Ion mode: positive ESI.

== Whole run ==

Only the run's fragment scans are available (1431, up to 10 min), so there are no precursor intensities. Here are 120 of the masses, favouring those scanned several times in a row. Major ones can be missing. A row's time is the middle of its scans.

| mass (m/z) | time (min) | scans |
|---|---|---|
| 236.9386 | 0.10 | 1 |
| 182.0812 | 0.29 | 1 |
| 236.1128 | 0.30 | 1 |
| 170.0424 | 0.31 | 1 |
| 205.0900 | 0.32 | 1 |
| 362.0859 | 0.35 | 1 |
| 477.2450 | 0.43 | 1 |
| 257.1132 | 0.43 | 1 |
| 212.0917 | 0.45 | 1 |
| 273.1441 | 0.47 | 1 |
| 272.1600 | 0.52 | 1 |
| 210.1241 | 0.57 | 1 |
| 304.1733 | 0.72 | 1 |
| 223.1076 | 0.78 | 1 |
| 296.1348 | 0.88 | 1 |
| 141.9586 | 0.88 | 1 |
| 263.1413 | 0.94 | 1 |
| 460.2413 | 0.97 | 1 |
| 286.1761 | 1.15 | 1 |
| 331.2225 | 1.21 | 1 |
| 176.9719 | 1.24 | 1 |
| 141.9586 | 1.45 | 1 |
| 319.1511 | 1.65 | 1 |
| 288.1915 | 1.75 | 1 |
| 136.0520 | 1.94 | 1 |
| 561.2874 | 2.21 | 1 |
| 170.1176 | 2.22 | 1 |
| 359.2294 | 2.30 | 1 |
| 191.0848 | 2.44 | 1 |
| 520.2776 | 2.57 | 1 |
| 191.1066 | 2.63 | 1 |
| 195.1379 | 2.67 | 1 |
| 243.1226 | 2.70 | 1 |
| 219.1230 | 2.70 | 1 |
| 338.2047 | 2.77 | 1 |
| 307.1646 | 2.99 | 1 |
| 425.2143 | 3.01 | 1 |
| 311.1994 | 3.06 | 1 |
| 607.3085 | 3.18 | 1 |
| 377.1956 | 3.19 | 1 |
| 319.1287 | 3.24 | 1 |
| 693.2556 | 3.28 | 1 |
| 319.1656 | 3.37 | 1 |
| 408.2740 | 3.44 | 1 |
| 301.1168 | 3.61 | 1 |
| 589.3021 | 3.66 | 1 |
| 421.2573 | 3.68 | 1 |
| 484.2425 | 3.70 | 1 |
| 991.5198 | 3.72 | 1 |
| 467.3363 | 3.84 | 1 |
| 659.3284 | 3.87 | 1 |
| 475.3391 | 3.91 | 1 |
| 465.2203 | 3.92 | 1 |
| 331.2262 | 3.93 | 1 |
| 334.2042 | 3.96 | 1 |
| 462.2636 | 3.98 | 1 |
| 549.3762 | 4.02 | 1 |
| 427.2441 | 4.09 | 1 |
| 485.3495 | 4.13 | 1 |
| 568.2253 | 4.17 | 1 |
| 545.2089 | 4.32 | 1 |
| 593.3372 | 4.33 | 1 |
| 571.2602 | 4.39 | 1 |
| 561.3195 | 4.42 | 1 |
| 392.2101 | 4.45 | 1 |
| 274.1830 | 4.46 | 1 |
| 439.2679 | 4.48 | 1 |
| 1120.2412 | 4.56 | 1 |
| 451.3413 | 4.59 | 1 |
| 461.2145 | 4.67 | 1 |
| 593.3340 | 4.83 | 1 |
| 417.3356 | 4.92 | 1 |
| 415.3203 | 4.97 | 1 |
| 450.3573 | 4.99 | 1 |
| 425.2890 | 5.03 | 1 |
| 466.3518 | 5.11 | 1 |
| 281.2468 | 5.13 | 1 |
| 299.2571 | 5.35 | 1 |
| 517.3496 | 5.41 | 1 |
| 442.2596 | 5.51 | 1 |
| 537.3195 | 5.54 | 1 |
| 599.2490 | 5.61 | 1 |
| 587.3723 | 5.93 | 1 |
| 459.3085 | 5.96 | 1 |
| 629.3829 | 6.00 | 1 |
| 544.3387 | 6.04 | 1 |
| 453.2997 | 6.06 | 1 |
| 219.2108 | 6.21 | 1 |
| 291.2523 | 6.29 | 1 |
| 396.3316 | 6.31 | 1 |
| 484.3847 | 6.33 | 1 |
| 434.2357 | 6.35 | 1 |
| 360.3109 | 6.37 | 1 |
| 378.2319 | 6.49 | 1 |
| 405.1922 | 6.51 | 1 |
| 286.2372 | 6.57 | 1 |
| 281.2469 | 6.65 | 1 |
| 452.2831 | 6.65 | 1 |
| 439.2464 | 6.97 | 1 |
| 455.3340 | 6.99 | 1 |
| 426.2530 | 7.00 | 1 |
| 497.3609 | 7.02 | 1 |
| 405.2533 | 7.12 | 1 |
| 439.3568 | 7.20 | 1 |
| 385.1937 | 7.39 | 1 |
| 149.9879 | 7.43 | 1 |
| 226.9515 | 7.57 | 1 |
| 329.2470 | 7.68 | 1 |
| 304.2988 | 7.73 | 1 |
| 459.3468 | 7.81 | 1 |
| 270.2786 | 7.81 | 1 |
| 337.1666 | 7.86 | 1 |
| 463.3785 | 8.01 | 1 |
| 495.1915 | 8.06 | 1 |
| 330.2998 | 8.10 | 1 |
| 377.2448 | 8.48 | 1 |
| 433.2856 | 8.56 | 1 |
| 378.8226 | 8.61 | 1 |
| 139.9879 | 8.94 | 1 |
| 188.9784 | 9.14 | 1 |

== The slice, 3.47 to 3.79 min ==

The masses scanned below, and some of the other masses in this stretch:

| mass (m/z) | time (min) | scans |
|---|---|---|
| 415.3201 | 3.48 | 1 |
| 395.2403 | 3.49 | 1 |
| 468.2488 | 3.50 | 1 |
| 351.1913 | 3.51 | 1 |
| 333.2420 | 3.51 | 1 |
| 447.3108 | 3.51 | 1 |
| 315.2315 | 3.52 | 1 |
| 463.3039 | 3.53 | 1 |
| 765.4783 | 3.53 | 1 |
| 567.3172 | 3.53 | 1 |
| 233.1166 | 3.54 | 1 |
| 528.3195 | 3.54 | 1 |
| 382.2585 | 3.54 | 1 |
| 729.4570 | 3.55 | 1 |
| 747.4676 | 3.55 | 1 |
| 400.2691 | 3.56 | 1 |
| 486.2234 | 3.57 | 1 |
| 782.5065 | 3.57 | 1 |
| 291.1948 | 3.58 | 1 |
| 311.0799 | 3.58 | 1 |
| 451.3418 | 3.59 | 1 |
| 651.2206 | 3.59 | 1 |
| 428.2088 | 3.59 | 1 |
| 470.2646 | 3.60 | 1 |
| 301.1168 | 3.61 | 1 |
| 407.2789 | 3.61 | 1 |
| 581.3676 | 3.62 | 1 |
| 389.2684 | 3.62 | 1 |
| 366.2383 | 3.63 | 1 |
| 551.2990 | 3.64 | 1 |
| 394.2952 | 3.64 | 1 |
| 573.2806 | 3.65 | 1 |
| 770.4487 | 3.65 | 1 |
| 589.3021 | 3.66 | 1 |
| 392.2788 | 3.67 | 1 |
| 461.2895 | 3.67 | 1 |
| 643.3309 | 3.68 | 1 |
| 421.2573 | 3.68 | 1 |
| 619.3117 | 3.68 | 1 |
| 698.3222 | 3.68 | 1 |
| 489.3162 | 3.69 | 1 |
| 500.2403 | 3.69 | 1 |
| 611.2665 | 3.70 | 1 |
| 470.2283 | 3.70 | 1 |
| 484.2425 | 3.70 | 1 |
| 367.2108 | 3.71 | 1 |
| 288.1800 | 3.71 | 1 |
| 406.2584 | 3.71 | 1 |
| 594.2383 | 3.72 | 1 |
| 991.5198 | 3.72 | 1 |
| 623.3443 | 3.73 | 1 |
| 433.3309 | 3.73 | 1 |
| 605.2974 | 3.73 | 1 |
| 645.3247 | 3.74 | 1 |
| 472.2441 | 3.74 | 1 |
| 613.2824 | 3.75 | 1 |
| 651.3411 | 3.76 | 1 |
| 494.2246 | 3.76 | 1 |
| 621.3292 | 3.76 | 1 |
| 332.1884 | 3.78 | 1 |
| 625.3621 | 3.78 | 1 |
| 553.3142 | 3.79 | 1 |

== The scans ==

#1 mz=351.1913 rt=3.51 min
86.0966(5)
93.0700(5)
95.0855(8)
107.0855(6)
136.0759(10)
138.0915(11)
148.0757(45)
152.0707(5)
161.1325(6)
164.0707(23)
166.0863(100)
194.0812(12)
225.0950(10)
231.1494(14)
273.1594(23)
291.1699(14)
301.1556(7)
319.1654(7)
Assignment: Best ion formula, uncertain: C18H27N2O5+. Estimated probability 0.64.
Peak assignments: 319.1654 C17H23N2O4+ (loss of CH4O); 301.1556 C17H21N2O3+; 291.1699 C16H23N2O3+ (loss of C2H4O2); 273.1594 C16H21N2O2+ (loss of C2H6O3); 231.1494 C14H19N2O+; 194.0812 C10H12NO3+; 166.0863 C9H12NO2+; 164.0707 C9H10NO2+; 161.1325 C12H17+; 152.0707 C8H10NO2+; 148.0757 C9H10NO+; 138.0915 C8H12NO+; 136.0759 C8H10NO+; 107.0855 C8H11+; 95.0855 C7H11+; 93.0700 C7H9+; 86.0966 C5H12N+

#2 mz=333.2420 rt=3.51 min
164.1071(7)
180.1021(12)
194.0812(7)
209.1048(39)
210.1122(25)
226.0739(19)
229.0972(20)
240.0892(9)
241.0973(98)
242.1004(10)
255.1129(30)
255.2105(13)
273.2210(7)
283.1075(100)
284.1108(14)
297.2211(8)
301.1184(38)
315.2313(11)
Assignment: C21H33O3+; most likely C21H32O3 as [M+H]+. No structure assigned. Much of the strong signal is not assigned to this ion.

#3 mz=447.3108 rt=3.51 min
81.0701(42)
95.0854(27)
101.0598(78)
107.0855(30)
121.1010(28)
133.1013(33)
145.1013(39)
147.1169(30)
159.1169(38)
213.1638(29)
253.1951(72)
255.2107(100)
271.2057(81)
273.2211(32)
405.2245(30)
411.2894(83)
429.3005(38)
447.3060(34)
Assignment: Mass differences fit H2O to 429.3005, 2 H2O to 411.2894. Fragments with one fitting formula: 159.1169 C12H15+, 147.1169 C11H15+, 145.1013 C11H13+, 133.1013 C10H13+, 121.1010 C9H13+, 107.0855 C8H11+, 101.0598 C5H9O2+, 95.0854 C7H11+, 81.0701 C6H9+. No confident formula. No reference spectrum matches.

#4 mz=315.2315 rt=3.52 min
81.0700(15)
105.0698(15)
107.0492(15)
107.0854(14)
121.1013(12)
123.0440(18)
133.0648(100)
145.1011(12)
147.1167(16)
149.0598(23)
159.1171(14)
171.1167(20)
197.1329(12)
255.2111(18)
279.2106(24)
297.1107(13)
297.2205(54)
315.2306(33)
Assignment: Comes out with scan 2, and together they fit one molecule, C21H32O3, as [M+H]+ there and [M+H-H2O]+ here. So this ion is probably C21H31O2+.
Peak assignments: 315.2306 C21H31O2+ (precursor); 297.2205 C21H29O+ (loss of H2O); 279.2106 C21H27+ (loss of 2 H2O); 255.2111 C19H27+ (loss of C2H4O2); 197.1329 C15H17+; 171.1167 C13H15+; 159.1171 C12H15+; 149.0598 C9H9O2+; 147.1167 C11H15+; 145.1011 C11H13+; 133.0648 C9H9O+; 123.0440 C7H7O2+; 121.1013 C9H13+; 107.0854 C8H11+; 107.0492 C7H7O+; 105.0698 C8H9+; 81.0700 C6H9+

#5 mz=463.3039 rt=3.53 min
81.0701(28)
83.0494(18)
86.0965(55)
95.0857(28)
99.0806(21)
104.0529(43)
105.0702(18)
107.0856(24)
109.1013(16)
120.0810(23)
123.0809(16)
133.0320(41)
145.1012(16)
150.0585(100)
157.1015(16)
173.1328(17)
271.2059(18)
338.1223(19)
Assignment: Fragments with one fitting formula: 173.1328 C13H17+, 157.1015 C12H13+, 145.1012 C11H13+, 123.0809 C8H11O+, 120.0810 C8H10N+, 109.1013 C8H13+, 107.0856 C8H11+, 105.0702 C8H9+, 99.0806 C6H11O+, 95.0857 C7H11+, 86.0965 C5H12N+, 83.0494 C5H7O+, 81.0701 C6H9+. No confident formula. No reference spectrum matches.

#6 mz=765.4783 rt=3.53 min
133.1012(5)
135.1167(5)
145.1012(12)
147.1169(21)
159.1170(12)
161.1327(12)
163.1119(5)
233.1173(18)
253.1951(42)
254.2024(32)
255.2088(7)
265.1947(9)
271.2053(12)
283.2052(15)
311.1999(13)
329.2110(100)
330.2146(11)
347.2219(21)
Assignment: Best ion formula, uncertain: C42H69O12+. Estimated probability 0.85. Likely class: Steroids and steroid derivatives.
Peak assignments: 347.2219 C21H31O4+; 329.2110 C21H29O3+; 311.1999 C21H27O2+; 283.2052 C20H27O+; 271.2053 C19H27O+; 265.1947 C20H25+; 254.2024 C19H26+•; 253.1951 C19H25+; 233.1173 C14H17O3+; 163.1119 C11H15O+; 161.1327 C12H17+; 159.1170 C12H15+; 147.1169 C11H15+; 145.1012 C11H13+; 135.1167 C10H15+; 133.1012 C10H13+

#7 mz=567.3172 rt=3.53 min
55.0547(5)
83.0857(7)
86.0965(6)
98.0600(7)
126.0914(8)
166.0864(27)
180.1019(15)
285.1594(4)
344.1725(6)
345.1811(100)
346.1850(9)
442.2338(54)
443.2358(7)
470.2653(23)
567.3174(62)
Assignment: Fragments with one fitting formula: 86.0965 C5H12N+, 83.0857 C6H11+, 55.0547 C4H7+. No confident formula. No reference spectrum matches.

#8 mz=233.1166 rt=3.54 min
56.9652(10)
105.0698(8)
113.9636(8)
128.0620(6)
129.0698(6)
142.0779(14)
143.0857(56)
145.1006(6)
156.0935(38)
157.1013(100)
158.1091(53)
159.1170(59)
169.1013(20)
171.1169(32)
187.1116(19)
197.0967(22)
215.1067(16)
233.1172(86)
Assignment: Composition C14H17O3+; not identified further. Estimated probability 0.98.
Peak assignments: 233.1172 C14H17O3+ (precursor); 215.1067 C14H15O2+ (loss of H2O); 197.0967 C14H13O+ (loss of 2 H2O); 187.1116 C13H15O+ (loss of CH2O2); 171.1169 C13H15+ (loss of CH2O3); 169.1013 C13H13+ (loss of CH2O2 + H2O); 159.1170 C12H15+ (loss of C2H2O3); 158.1091 C12H14+•; 157.1013 C12H13+ (loss of C2H4O3); 156.0935 C12H12+•; 145.1006 C11H13+ (loss of C3H4O3); 143.0857 C11H11+ (loss of C3H6O3); 142.0779 C11H10+•; 129.0698 C10H9+; 105.0698 C8H9+

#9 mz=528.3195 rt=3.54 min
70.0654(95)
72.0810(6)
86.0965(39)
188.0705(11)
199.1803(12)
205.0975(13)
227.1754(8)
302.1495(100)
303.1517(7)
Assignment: C28H42N5O5+; most likely C28H41N5O5 as [M+H]+. No structure assigned. Estimated probability 0.98.
Structure candidates for C28H41N5O5 [M+H]+, most likely first: CCC(C)C(NC(=O)C(N)CC(C)C)C(=O)N1CCCC1C(=O)NC(Cc1c[nH]c2ccccc12)C(=O)O (in silico) 0.07; CCC(C)C(N)C(=O)NC(C(=O)N1CCCC1C(=O)NC(Cc1c[nH]c2ccccc12)C(=O)O)C(C)CC (in silico) 0.04; something else 0.89
Peak assignments: 302.1495 C16H20N3O3+; 227.1754 C12H23N2O2+; 205.0975 C11H13N2O2+; 199.1803 C11H23N2O+; 188.0705 C11H10NO2+; 86.0965 C5H12N+; 72.0810 C4H10N+; 70.0654 C4H8N+

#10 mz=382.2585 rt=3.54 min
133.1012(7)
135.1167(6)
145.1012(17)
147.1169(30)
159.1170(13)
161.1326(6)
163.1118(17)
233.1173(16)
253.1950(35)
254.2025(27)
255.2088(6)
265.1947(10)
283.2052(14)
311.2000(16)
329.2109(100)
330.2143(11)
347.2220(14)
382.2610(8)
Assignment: C21H36NO5+; most likely C21H32O5 as [M+NH4]+. No structure assigned. Estimated probability 0.93.
Peak assignments: 382.2610 C21H36NO5+ (precursor); 347.2220 C21H31O4+ (loss of H2O + NH3); 329.2109 C21H29O3+ (loss of 2 H2O + NH3); 311.2000 C21H27O2+; 283.2052 C20H27O+; 265.1947 C20H25+; 254.2025 C19H26+•; 253.1950 C19H25+; 163.1118 C11H15O+; 161.1326 C12H17+; 159.1170 C12H15+; 147.1169 C11H15+; 145.1012 C11H13+; 135.1167 C10H15+; 133.1012 C10H13+

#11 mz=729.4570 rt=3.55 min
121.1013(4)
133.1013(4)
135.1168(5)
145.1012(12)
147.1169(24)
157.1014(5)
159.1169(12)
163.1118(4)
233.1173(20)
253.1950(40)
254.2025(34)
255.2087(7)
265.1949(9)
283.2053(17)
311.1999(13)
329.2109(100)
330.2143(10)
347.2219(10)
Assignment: Appears at about the same time as scan 10, and the two masses fit one molecule, C21H32O5, as [M+NH4]+ there and [2M+H]+ here. That would make the ion C42H65O10+.
Peak assignments: 347.2219 C21H31O4+; 329.2109 C21H29O3+; 311.1999 C21H27O2+; 283.2053 C20H27O+; 265.1949 C20H25+; 254.2025 C19H26+•; 253.1950 C19H25+; 233.1173 C14H17O3+; 163.1118 C11H15O+; 159.1169 C12H15+; 157.1014 C12H13+; 147.1169 C11H15+; 145.1012 C11H13+; 135.1168 C10H15+; 133.1013 C10H13+; 121.1013 C9H13+

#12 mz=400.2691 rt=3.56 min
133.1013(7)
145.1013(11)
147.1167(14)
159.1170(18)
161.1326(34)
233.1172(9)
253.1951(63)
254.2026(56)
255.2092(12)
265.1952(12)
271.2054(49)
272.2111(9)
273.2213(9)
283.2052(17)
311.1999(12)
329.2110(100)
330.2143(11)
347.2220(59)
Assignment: Tentatively CC12CCC(O)CC1CCC1C2C(O)CC2(C)C1CCC2(O)C(O)C(=O)O or a related isomer (C21H34O6, [M+NH4]+). Estimated probability 0.52.
Structure candidates for C21H34O6 [M+NH4]+, most likely first: CC12CCC(O)CC1CCC1C2C(O)CC2(C)C1CCC2(O)C(O)C(=O)O 0.25; something else 0.75
Peak assignments: 347.2220 C21H31O4+ (loss of 2 H2O + NH3); 329.2110 C21H29O3+; 311.1999 C21H27O2+; 283.2052 C20H27O+; 273.2213 C19H29O+; 271.2054 C19H27O+; 265.1952 C20H25+; 254.2026 C19H26+•; 253.1951 C19H25+; 161.1326 C12H17+; 159.1170 C12H15+; 147.1167 C11H15+; 145.1013 C11H13+; 133.1013 C10H13+

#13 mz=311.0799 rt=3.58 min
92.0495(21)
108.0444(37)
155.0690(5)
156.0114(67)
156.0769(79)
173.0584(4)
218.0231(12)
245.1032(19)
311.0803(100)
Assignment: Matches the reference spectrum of Sulfadimethoxine. Formula C12H14N4O4S, ion [M+H]+, structure COc1cc(NS(=O)(=O)c2ccc(N)cc2)nc(OC)n1. Alternative with the same formula: Sulfadoxine (COc1ncnc(NS(=O)(=O)c2ccc(N)cc2)c1OC).
Peak assignments: 311.0803 C12H15N4O4S+ (precursor); 245.1032 C12H13N4O2+ (loss of H2O2S); 218.0231 C6H8N3O4S+ (loss of C6H7N); 156.0769 C6H10N3O2+; 156.0114 C6H6NO2S+; 108.0444 C6H6NO+; 92.0495 C6H6N+

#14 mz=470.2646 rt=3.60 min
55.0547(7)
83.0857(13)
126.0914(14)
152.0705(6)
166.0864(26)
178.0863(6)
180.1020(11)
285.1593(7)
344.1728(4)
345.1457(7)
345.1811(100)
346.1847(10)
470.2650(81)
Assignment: Composition C26H36N3O5+; not identified further. Possibly formed in the source. Estimated probability 0.92.
Peak assignments: 470.2650 C26H36N3O5+ (precursor); 345.1811 C19H25N2O4+; 345.1457 C18H21N2O5+; 285.1593 C17H21N2O2+; 180.1020 C10H14NO2+; 178.0863 C10H12NO2+; 166.0864 C9H12NO2+; 152.0705 C8H10NO2+; 126.0914 C7H12NO+; 83.0857 C6H11+; 55.0547 C4H7+

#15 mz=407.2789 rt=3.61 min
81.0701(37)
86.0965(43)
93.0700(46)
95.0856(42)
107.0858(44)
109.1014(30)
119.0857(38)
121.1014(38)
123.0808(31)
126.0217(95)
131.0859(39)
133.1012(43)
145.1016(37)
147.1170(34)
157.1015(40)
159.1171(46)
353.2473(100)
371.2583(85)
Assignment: Mass differences fit 2 H2O to 371.2583, 3 H2O to 353.2473. Fragments with one fitting formula: 159.1171 C12H15+, 157.1015 C12H13+, 147.1170 C11H15+, 145.1016 C11H13+, 133.1012 C10H13+, 131.0859 C10H11+, 123.0808 C8H11O+, 121.1014 C9H13+, 119.0857 C9H11+, 109.1014 C8H13+, 107.0858 C8H11+, 95.0856 C7H11+, 93.0700 C7H9+, 86.0965 C5H12N+, 81.0701 C6H9+. No confident formula. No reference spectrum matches.

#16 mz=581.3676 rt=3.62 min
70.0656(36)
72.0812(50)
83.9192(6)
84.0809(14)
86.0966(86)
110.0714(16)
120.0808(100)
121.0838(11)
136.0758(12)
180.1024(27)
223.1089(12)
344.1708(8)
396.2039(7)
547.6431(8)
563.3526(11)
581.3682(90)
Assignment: Fragments with one fitting formula: 136.0758 C8H10NO+, 120.0808 C8H10N+, 86.0966 C5H12N+, 84.0809 C5H10N+, 72.0812 C4H10N+, 70.0656 C4H8N+. No confident formula. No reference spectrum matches.

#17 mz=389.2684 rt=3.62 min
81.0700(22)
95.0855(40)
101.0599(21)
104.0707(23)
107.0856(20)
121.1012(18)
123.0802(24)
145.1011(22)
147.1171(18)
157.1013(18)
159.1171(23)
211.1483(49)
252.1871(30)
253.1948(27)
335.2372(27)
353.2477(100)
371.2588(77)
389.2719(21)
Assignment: Composition C24H37O4+; not identified further. Estimated probability 1.00. Likely class: Steroids and steroid derivatives.
Peak assignments: 389.2719 C24H37O4+ (precursor); 371.2588 C24H35O3+ (loss of H2O); 353.2477 C24H33O2+ (loss of 2 H2O); 335.2372 C24H31O+ (loss of 3 H2O); 253.1948 C19H25+; 252.1871 C19H24+•; 211.1483 C16H19+; 159.1171 C12H15+; 157.1013 C12H13+; 147.1171 C11H15+; 145.1011 C11H13+; 123.0802 C8H11O+; 121.1012 C9H13+; 107.0856 C8H11+; 101.0599 C5H9O2+; 95.0855 C7H11+; 81.0700 C6H9+

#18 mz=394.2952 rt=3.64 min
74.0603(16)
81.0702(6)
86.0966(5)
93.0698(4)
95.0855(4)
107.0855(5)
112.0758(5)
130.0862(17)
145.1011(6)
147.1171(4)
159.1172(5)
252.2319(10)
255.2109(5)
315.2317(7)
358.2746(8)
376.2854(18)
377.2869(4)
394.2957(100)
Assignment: Composition C23H40NO4+; not identified further. Estimated probability 0.94.
Peak assignments: 394.2957 C23H40NO4+ (precursor); 376.2854 C23H38NO3+ (loss of H2O); 358.2746 C23H36NO2+ (loss of 2 H2O); 315.2317 C21H31O2+; 252.2319 C16H30NO+; 159.1172 C12H15+; 147.1171 C11H15+; 145.1011 C11H13+; 130.0862 C6H12NO2+; 112.0758 C6H10NO+; 107.0855 C8H11+; 95.0855 C7H11+; 93.0698 C7H9+; 86.0966 C5H12N+; 81.0702 C6H9+; 74.0603 C3H8NO+

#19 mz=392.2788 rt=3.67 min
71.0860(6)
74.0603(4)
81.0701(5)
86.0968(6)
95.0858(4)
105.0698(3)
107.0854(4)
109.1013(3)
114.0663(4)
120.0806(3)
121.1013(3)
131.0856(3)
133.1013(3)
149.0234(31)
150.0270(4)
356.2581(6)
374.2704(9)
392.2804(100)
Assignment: Composition C23H38NO4+; not identified further. Estimated probability 0.93.
Peak assignments: 392.2804 C23H38NO4+ (precursor); 374.2704 C23H36NO3+ (loss of H2O); 356.2581 C23H34NO2+ (loss of 2 H2O); 149.0234 C8H5O3+; 133.1013 C10H13+; 131.0856 C10H11+; 121.1013 C9H13+; 120.0806 C8H10N+; 109.1013 C8H13+; 107.0854 C8H11+; 105.0698 C8H9+; 95.0858 C7H11+; 86.0968 C5H12N+; 81.0701 C6H9+; 74.0603 C3H8NO+; 71.0860 C5H11+

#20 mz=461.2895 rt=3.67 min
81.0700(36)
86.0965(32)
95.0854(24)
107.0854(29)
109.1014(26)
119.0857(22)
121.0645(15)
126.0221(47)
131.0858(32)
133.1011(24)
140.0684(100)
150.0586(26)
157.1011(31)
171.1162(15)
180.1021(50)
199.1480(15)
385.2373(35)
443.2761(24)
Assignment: Fragments with one fitting formula: 171.1162 C13H15+, 157.1011 C12H13+, 133.1011 C10H13+, 131.0858 C10H11+, 119.0857 C9H11+, 109.1014 C8H13+, 107.0854 C8H11+, 95.0854 C7H11+, 86.0965 C5H12N+, 81.0700 C6H9+. No confident formula. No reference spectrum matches.

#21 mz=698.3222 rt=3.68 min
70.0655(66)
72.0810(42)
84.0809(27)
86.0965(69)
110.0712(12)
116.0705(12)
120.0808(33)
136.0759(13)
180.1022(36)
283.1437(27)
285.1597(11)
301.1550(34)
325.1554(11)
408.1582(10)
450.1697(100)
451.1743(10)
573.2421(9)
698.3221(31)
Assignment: Fragments with one fitting formula: 136.0759 C8H10NO+, 120.0808 C8H10N+, 116.0705 C5H10NO2+, 110.0712 C5H8N3+, 86.0965 C5H12N+, 84.0809 C5H10N+, 72.0810 C4H10N+, 70.0655 C4H8N+. No confident formula. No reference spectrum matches.

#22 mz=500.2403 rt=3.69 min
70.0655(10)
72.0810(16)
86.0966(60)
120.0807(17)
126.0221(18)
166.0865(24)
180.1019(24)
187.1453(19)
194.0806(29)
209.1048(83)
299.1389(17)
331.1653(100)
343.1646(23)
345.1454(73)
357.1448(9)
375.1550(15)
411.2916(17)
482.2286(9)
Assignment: Fragments with one fitting formula: 120.0807 C8H10N+, 86.0966 C5H12N+, 72.0810 C4H10N+, 70.0655 C4H8N+. Candidate ion formulas, none certain: C26H34N3O7+, score 0.12. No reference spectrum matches.

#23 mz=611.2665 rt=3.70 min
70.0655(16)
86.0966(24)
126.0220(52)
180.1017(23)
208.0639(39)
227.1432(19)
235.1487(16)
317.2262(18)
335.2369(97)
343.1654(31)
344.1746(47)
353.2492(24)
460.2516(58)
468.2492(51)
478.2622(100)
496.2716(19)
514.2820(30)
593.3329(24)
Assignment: C26H47N2O10S2+; most likely C26H43NO10S2 as [M+NH4]+. No structure assigned. Estimated probability 0.78.
Peak assignments: 514.2820 C26H44NO7S+ (loss of H3NO3S); 460.2516 C23H40O7S+•; 344.1746 C13H30NO7S+; 227.1432 C16H19O+; 208.0639 C7H14NO4S+; 180.1017 C10H14NO2+; 126.0220 C2H8NO3S+; 86.0966 C5H12N+; 70.0655 C4H8N+

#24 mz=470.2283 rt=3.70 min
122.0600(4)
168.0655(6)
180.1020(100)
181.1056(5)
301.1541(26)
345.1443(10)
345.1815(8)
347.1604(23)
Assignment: Best ion formula, uncertain: C25H32N3O6+. Possibly formed in the source. Estimated probability 0.50.
Peak assignments: 347.1604 C18H23N2O5+; 345.1815 C19H25N2O4+; 345.1443 C18H21N2O5+; 301.1541 C17H21N2O3+; 180.1020 C10H14NO2+; 168.0655 C8H10NO3+; 122.0600 C7H8NO+

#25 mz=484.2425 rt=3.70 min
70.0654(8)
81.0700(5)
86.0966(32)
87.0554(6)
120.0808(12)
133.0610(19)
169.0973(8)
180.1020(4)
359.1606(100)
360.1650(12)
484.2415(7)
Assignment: Fragments with one fitting formula: 169.0973 C8H13N2O2+, 120.0808 C8H10N+, 87.0554 C3H7N2O+, 86.0966 C5H12N+, 70.0654 C4H8N+. No confident formula. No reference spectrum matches.

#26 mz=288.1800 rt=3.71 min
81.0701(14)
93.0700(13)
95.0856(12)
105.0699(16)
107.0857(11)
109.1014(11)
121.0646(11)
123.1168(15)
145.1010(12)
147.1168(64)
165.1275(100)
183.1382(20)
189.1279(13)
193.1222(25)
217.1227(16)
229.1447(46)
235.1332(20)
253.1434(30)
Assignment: C14H26NO5+; most likely C14H22O5 as [M+NH4]+. No structure assigned. Estimated probability 0.98.
Peak assignments: 253.1434 C14H21O4+ (loss of H2O + NH3); 235.1332 C14H19O3+ (loss of 2 H2O + NH3); 229.1447 C12H21O4+ (loss of C2H5NO); 217.1227 C14H17O2+; 193.1222 C12H17O2+; 189.1279 C13H17O+; 183.1382 C11H19O2+; 165.1275 C11H17O+; 147.1168 C11H15+; 145.1010 C11H13+; 123.1168 C9H15+; 121.0646 C8H9O+; 109.1014 C8H13+; 107.0857 C8H11+; 105.0699 C8H9+; 95.0856 C7H11+; 93.0700 C7H9+; 81.0701 C6H9+

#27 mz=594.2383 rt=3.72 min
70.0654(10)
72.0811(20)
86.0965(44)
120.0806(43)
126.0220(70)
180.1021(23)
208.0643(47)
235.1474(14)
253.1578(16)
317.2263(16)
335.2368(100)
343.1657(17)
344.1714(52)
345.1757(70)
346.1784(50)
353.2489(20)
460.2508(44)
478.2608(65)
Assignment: Elutes with scan 23, and together they fit one molecule, C26H43NO10S2, as [M+NH4]+ there and [M+H]+ here. The ion is then C26H44NO10S2+.
Peak assignments: 460.2508 C23H40O7S+•; 353.2489 C24H33O2+; 346.1784 C21H30S2+•; 345.1757 C13H29O10+; 335.2368 C24H31O+; 317.2263 C24H29+; 253.1578 C18H21O+; 235.1474 C18H19+; 208.0643 C7H14NO4S+; 180.1021 C10H14NO2+; 126.0220 C2H8NO3S+; 120.0806 C8H10N+; 86.0965 C5H12N+; 72.0811 C4H10N+; 70.0654 C4H8N+

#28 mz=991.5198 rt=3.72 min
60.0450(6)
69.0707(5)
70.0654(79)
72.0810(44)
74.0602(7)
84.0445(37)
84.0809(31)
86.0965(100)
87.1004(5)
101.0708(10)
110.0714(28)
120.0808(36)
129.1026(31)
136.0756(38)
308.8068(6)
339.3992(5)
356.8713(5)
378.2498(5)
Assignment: Fragments with one fitting formula: 129.1026 C6H13N2O+, 120.0808 C8H10N+, 101.0708 C4H9N2O+, 86.0965 C5H12N+, 84.0809 C5H10N+, 84.0445 C4H6NO+, 74.0602 C3H8NO+, 72.0810 C4H10N+, 70.0654 C4H8N+, 60.0450 C2H6NO+. No confident formula. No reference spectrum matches.

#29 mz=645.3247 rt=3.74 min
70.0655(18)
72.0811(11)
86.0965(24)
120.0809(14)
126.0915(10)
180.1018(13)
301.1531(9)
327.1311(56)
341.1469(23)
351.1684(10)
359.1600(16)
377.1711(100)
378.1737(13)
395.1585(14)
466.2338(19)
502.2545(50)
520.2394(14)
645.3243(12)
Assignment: Best ion formula, uncertain: C34H46N4NaO7+. This ion alone may not settle the call. Estimated probability 0.62.
Peak assignments: 645.3243 C34H46N4NaO7+ (precursor); 520.2394 C27H35N3NaO6+; 351.1684 C19H24N2NaO3+; 301.1531 C15H22N2NaO3+; 180.1018 C10H14NO2+; 126.0915 C7H12NO+; 120.0809 C8H10N+; 86.0965 C5H12N+; 72.0811 C4H10N+; 70.0655 C4H8N+

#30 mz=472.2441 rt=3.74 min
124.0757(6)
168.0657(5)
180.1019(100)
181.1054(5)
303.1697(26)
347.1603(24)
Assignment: Best ion formula, uncertain: C25H34N3O6+. This ion alone may not settle the call. Estimated probability 0.75.
Peak assignments: 347.1603 C18H23N2O5+; 303.1697 C17H23N2O3+; 180.1019 C10H14NO2+; 168.0657 C8H10NO3+; 124.0757 C7H10NO+

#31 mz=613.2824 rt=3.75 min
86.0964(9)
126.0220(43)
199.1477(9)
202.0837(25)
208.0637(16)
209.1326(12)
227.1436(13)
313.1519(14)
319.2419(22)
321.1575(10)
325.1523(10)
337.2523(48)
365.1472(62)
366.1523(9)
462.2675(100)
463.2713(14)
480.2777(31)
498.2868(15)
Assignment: Tentatively 3-Sulfocholyltaurine, CC(CCC(=O)NCCS(=O)(=O)O)C1CCC2C3C(O)CC4CC(OS(=O)(=O)O)CCC4(C)C3CC(O)C12C or a related isomer (C26H45NO10S2, [M+NH4]+). Estimated probability 0.52. Likely class: Steroids and steroid derivatives. This scan alone may not settle the call.
Structure candidates for C26H45NO10S2 [M+NH4]+, most likely first: 3-Sulfocholyltaurine, CC(CCC(=O)NCCS(=O)(=O)O)C1CCC2C3C(O)CC4CC(OS(=O)(=O)O)CCC4(C)C3CC(O)C12C 0.25; CC(CCC(=O)NCCS(=O)(=O)O)C1CCC2C3C(OS(=O)(=O)O)CC4CC(O)CCC4(C)C3CC(O)C12C 0.12; CC(CCC(=O)NCCS(=O)(=O)O)C1CCC2C3C(O)CC4CC(O)CCC4(C)C3CC(OS(=O)(=O)O)C12C (in silico) 0.03; something else 0.60
Peak assignments: 462.2675 C22H40NO9+; 365.1472 C16H29O5S2+; 227.1436 C16H19O+; 208.0637 C7H14NO4S+; 199.1477 C15H19+; 126.0220 C2H8NO3S+; 86.0964 C5H12N+

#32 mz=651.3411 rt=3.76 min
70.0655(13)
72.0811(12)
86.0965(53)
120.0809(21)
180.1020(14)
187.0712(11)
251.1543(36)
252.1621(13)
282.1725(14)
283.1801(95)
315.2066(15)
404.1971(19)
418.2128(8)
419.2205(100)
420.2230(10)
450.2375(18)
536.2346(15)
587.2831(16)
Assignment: Fragments with one fitting formula: 120.0809 C8H10N+, 86.0965 C5H12N+, 72.0811 C4H10N+, 70.0655 C4H8N+. No confident formula. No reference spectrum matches.

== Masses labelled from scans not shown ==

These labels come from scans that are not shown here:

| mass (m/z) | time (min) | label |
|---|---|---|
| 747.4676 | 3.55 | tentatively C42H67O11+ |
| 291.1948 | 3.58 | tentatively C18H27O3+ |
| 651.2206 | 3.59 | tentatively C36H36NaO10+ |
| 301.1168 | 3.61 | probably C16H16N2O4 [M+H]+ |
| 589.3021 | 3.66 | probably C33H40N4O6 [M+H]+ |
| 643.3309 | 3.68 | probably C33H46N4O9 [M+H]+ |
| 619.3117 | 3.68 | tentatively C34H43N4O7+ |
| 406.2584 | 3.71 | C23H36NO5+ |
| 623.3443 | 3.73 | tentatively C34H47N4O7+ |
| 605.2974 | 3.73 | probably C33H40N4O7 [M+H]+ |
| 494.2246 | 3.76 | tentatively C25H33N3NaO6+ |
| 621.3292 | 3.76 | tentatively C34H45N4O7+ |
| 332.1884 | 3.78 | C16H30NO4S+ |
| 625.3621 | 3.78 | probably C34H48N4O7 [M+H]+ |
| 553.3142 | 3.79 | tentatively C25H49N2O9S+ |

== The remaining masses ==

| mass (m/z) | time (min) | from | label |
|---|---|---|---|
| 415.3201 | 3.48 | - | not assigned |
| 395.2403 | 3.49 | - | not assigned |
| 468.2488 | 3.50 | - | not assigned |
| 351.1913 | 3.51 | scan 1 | tentatively C18H27N2O5+ |
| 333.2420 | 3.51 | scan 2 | probably C21H32O3 [M+H]+ (the spectrum may be mixed) |
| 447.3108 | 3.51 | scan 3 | not assigned |
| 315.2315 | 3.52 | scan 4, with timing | probably [M+H-H2O]+ of the molecule that gives 333.2420 (C21H32O3) |
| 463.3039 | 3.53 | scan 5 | not assigned |
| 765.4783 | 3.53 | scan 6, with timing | probably [2M+H]+ of the molecule that gives 400.2691 (C21H34O6) |
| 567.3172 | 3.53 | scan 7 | not assigned |
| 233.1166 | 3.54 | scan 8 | C14H17O3+ |
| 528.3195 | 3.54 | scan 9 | probably C28H41N5O5 [M+H]+ |
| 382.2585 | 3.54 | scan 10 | probably C21H32O5 [M+NH4]+ |
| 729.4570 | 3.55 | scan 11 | tentatively C42H65O10+ |
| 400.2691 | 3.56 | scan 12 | tentatively CC12CCC(O)CC1CCC1C2C(O)CC2(C)C1CCC2(O)C(O)C(=O)O or an isomer, C21H34O6 [M+NH4]+ |
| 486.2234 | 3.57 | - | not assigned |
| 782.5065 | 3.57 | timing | probably [2M+NH4]+ of the molecule that gives 400.2691 (C21H34O6) |
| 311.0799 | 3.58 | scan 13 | putatively Sulfadimethoxine or an isomer, C12H14N4O4S [M+H]+, often an added standard |
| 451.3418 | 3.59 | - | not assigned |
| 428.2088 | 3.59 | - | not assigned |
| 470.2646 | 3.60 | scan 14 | probably C26H36N3O5+ |
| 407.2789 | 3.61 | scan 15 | not assigned |
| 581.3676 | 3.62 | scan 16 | not assigned |
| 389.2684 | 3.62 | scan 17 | C24H37O4+ |
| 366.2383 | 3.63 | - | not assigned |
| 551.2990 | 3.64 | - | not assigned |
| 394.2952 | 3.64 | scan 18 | C23H40NO4+ |
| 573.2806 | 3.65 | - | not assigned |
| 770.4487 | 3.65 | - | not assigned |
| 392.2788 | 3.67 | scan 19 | C23H38NO4+ |
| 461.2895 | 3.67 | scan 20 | not assigned |
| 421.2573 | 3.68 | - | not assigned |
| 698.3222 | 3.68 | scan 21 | not assigned |
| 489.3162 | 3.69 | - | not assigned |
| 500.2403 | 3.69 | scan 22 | not assigned |
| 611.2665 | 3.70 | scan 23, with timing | probably [M+NH4]+ of the molecule that gives 594.2383 (C26H43NO10S2) |
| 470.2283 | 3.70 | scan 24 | tentatively C25H32N3O6+ |
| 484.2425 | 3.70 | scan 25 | not assigned |
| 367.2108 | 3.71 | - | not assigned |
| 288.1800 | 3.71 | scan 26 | probably C14H22O5 [M+NH4]+ |
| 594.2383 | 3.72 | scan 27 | probably C26H43NO10S2 [M+H]+ |
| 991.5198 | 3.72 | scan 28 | not assigned |
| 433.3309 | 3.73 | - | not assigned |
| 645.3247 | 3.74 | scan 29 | tentatively C34H46N4NaO7+ |
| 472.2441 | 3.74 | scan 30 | tentatively C25H34N3O6+ |
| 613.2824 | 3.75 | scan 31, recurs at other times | tentatively 3-Sulfocholyltaurine or an isomer, C26H45NO10S2 [M+NH4]+ (perhaps background, or a peak's tail) |
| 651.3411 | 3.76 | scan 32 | not assigned |

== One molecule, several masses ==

- At 3.51 min, 2 masses probably come from one molecule, C21H32O3: 333.2420 [M+H]+ and 315.2315 [M+H-H2O]+.
- At 3.56 min, 3 masses probably come from one molecule, tentatively CC12CCC(O)CC1CCC1C2C(O)CC2(C)C1CCC2(O)C(O)C(=O)O or an isomer (C21H34O6): 400.2691 [M+NH4]+, 765.4783 [2M+H]+ and 782.5065 [2M+NH4]+.
- At 3.72 min, 2 masses probably come from one molecule, C26H43NO10S2: 594.2383 [M+H]+ and 611.2665 [M+NH4]+.